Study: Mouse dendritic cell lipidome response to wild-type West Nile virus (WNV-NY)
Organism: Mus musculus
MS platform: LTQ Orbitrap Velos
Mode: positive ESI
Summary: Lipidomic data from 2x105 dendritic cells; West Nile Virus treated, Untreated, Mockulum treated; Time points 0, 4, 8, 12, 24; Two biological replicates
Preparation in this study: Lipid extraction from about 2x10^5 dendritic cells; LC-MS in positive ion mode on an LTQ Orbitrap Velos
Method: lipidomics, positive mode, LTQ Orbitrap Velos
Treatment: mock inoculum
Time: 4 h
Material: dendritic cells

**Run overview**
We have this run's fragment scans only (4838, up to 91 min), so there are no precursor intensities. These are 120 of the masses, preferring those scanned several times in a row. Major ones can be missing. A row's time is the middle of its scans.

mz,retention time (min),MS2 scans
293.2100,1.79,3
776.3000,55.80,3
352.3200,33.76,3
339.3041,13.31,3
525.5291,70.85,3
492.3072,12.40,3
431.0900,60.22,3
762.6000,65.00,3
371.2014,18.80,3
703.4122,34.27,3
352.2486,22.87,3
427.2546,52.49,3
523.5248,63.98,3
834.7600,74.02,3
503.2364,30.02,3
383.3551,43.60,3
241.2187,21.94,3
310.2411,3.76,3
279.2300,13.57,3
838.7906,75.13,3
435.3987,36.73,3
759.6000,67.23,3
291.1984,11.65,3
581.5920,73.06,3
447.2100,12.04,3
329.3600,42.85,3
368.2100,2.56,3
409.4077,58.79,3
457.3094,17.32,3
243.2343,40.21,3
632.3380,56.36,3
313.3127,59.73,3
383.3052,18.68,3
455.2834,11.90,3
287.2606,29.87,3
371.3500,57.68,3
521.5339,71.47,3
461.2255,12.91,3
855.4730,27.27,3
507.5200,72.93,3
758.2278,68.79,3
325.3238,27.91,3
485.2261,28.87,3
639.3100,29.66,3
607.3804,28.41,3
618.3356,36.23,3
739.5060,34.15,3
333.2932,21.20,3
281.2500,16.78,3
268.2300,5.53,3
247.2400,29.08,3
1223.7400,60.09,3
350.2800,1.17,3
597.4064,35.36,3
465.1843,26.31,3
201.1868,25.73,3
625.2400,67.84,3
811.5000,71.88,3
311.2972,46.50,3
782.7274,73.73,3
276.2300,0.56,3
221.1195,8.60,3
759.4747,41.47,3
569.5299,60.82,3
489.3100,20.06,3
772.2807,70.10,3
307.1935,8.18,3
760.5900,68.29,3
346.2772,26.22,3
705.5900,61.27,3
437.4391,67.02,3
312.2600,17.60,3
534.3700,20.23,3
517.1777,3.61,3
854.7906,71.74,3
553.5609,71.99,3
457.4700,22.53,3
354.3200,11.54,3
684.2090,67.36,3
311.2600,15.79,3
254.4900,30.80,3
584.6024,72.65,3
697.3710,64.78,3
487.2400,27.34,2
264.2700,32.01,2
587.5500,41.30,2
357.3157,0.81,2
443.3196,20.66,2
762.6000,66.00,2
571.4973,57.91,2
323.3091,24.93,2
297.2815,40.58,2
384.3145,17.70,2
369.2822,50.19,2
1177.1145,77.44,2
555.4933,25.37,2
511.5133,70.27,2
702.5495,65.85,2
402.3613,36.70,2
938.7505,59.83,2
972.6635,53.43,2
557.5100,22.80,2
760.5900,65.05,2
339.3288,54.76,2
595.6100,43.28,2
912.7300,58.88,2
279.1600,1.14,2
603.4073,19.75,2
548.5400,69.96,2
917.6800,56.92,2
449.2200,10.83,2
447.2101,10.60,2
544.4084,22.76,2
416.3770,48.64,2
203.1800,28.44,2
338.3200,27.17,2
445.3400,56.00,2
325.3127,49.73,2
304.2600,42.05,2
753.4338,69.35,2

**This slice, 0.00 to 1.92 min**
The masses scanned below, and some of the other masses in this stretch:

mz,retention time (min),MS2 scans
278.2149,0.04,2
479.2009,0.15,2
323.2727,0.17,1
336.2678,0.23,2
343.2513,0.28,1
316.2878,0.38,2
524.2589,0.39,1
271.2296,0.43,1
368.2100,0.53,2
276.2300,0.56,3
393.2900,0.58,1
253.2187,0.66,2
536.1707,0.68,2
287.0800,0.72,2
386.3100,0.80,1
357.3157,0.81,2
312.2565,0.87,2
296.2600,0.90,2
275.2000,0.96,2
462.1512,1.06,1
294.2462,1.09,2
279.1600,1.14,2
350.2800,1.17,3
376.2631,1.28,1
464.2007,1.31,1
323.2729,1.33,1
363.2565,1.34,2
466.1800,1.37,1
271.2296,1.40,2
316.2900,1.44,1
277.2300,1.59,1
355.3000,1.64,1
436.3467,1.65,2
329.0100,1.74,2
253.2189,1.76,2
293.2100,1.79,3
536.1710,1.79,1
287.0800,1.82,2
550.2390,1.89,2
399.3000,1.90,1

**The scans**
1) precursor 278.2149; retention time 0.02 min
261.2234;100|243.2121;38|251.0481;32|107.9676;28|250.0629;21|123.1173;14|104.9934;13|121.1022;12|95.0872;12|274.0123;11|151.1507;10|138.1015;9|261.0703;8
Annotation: No confident match or formula.

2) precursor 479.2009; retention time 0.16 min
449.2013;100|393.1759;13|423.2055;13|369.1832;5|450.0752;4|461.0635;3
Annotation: Ranked ion formulas (unconfirmed): C30H27N2O4+, score 0.37.

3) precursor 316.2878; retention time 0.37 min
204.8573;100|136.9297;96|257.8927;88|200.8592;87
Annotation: Ion formula probably C18H38NO3+.

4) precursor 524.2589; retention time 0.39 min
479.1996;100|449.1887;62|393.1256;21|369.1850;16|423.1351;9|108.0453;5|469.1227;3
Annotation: Ranked ion formulas (unconfirmed): C23H44NO8P2+, score 0.18. Losses from the precursor: C2H7N to 479.1996. Low-mass fragments fit 108.0453 C6H6NO+.

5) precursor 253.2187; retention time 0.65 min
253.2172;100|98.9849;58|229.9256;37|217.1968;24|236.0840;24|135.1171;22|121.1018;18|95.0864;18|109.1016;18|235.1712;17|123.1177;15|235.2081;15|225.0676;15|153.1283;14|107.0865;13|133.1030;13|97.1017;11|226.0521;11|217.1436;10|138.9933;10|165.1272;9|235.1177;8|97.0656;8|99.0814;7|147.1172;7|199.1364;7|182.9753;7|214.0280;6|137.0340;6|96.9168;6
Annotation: Composition C16H29O2+; not identified further. A better scan would help confirm this.

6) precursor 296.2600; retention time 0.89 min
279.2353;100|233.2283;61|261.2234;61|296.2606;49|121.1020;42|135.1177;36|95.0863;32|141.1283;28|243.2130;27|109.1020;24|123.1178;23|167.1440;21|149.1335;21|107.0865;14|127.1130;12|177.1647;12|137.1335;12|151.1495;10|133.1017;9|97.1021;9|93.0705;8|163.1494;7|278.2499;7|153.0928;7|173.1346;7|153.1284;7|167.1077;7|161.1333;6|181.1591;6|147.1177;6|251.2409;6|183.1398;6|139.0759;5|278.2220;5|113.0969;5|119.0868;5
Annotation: Composition C18H34NO2+; not identified further. Confidence 1.00.
Peak formulas, by exact mass: 93.0705 C7H9+; 95.0863 C7H11+; 97.1021 C7H13+; 107.0865 C8H11+; 109.1020 C8H13+; 113.0969 C7H13O+; 119.0868 C9H11+; 121.1020 C9H13+; 123.1178 C9H15+; 127.1130 C8H15O+; 133.1017 C10H13+; 135.1177 C10H15+; 137.1335 C10H17+; 139.0759 C8H11O2+; 141.1283 C9H17O+; 147.1177 C11H15+; 149.1335 C11H17+; 151.1495 C11H19+; 153.0928 C9H13O2+; 153.1284 C10H17O+; 161.1333 C12H17+; 163.1494 C12H19+; 167.1077 C10H15O2+; 167.1440 C11H19O+; 177.1647 C13H21+; 183.1398 C11H19O2+; 233.2283 C17H29+ (CH5NO2 lost); 243.2130 C18H27+ (2 H2O + NH3 lost); 261.2234 C18H29O+ (H2O + NH3 lost); 278.2499 C18H32NO+ (H2O lost); 296.2606 precursor

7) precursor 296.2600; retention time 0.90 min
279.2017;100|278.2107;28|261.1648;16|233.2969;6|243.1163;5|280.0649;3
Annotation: Ion formula probably C18H34NO2+. A better scan would help confirm this. Much of the strong signal is not assigned to this ion.

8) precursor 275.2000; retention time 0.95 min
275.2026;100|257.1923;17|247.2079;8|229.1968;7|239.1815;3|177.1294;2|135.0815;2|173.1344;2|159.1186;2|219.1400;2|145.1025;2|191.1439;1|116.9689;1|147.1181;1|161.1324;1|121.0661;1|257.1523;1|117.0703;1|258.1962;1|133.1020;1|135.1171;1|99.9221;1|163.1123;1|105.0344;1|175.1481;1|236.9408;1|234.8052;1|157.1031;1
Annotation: Ion formula probably C18H27O2+. Confidence 0.80.
Peak formulas, by exact mass: 117.0703 C9H9+; 121.0661 C8H9O+; 133.1020 C10H13+; 135.0815 C9H11O+; 135.1171 C10H15+; 145.1025 C11H13+; 147.1181 C11H15+; 159.1186 C12H15+; 173.1344 C13H17+; 177.1294 C12H17O+ (C6H10O lost); 191.1439 C13H19O+ (C5H8O lost); 219.1400 C14H19O2+ (C4H8 lost); 229.1968 C17H25+ (CH2O2 lost); 239.1815 C18H23+ (2 H2O lost); 247.2079 C17H27O+ (CO lost); 257.1923 C18H25O+ (H2O lost); 275.2026 precursor
Structure candidates for C18H26O2 [M+H]+, most likely first: Nandrolone, CC12CCC3C4CCC(=O)C=C4CCC3C1CCC2O, p=0.10; CC12CCC3C4=CC(=O)CCC4CCC3C1CCC2O, p=0.07; not listed, p=0.83

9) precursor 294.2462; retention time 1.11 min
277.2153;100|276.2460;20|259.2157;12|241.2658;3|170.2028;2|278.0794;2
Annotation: Composition C18H32NO2+; not identified further. A better scan would help confirm this.

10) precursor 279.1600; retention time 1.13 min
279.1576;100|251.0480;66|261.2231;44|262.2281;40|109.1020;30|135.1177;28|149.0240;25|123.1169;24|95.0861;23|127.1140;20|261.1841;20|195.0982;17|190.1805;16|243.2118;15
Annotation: Low-mass fragments fit 135.1177 C10H15+, 109.1020 C8H13+, 95.0861 C7H11+.

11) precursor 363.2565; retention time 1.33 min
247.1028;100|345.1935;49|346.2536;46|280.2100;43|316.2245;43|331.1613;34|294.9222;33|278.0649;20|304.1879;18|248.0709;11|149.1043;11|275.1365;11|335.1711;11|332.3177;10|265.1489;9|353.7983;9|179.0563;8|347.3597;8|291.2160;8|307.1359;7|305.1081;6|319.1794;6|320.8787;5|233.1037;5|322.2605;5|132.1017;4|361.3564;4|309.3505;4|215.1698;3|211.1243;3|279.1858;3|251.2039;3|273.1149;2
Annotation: Ion formula probably C22H35O4+. A better scan would help confirm this. Much of the strong signal is not assigned to this ion.

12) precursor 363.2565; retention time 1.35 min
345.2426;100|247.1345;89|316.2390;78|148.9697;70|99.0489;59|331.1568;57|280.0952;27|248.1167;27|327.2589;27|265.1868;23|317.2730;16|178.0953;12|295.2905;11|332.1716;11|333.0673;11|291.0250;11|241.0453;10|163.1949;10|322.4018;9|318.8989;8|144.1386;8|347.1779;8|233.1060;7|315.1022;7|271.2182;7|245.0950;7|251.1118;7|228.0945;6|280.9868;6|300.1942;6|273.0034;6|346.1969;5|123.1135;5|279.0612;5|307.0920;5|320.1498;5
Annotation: Ion formula probably C22H35O4+. Much of the strong signal is not assigned to this ion.

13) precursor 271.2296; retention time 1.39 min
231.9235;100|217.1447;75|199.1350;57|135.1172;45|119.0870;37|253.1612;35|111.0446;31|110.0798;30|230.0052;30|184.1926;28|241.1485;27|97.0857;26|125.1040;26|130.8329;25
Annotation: Unassigned.

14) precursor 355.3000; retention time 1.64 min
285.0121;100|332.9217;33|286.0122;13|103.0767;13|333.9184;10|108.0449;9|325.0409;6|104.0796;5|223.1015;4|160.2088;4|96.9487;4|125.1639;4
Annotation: Likely siloxane background ion. Confidence 0.95.

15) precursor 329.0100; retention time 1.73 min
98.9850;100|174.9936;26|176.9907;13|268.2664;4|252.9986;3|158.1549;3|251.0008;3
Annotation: Likely inorganic or metal-containing ion. A better scan would help confirm this. Confidence 0.72.

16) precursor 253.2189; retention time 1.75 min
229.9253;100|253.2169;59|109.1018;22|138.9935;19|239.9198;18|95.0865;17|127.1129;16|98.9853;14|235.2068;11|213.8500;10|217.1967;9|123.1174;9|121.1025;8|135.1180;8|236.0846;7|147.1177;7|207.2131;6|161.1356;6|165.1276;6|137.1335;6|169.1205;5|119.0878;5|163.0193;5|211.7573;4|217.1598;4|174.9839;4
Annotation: Low-mass fragments fit 137.1335 C10H17+, 135.1180 C10H15+, 127.1129 C8H15O+, 121.1025 C9H13+, 95.0865 C7H11+.

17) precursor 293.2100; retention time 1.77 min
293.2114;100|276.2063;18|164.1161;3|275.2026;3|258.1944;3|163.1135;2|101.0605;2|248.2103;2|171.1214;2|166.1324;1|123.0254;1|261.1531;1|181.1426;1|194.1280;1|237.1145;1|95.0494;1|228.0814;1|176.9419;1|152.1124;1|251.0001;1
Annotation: Ranked ion formulas (unconfirmed): C13H29N2O5+, score 0.57. Top candidate: [M+H]+ of C13H28N2O5. Assuming C13H29N2O5+: peaks explained: 163.1135 C11H15O+, 101.0605 C5H9O2+.

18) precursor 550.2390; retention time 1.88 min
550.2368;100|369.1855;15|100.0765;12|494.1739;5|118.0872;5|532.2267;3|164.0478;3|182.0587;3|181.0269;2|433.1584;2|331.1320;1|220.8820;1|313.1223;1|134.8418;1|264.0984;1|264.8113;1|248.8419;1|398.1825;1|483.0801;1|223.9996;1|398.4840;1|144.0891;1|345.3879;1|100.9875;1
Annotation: Ranked ion formulas (unconfirmed): C33H32N3O5+, score 0.56. Top candidate: [M+H]+ of C33H31N3O5. Assuming C33H32N3O5+: assigned ions: 532.2267 C33H30N3O4+, 494.1739 C29H24N3O5+, 433.1584 C28H21N2O3+, 331.1320 C17H19N2O5+, 118.0872 C5H12NO2+, 100.0765 C5H10NO+. Losses from the precursor: H2O to 532.2267.

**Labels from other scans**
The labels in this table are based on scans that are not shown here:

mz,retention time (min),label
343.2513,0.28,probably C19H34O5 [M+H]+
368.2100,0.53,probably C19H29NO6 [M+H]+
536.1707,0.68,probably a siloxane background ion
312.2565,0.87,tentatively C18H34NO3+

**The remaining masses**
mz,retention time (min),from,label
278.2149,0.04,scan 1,unassigned
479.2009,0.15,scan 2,unassigned
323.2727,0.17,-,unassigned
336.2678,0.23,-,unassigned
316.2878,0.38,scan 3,tentatively C18H38NO3+
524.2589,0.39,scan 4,unassigned
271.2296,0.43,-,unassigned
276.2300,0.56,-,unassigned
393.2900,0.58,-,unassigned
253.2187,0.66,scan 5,probably C16H29O2+
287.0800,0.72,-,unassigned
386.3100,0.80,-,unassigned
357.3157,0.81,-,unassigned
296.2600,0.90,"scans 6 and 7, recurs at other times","C18H34NO2+ (perhaps background, or a peak's tail)"
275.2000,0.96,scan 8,tentatively C18H27O2+
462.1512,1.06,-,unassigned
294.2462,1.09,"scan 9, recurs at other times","probably C18H32NO2+ (perhaps background, or a peak's tail)"
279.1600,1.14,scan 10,unassigned
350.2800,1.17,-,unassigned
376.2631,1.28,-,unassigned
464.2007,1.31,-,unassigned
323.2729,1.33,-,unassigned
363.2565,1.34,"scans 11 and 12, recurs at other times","tentatively C22H35O4+ (the spectrum may be mixed) (perhaps background, or a peak's tail)"
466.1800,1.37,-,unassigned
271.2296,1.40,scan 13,unassigned
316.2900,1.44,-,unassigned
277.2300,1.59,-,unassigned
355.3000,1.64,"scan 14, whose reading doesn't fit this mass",unassigned
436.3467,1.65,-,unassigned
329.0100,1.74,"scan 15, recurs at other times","probably an inorganic or metal-containing ion (perhaps background, or a peak's tail)"
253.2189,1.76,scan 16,unassigned
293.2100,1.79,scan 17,unassigned
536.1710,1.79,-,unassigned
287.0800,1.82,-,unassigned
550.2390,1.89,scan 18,unassigned
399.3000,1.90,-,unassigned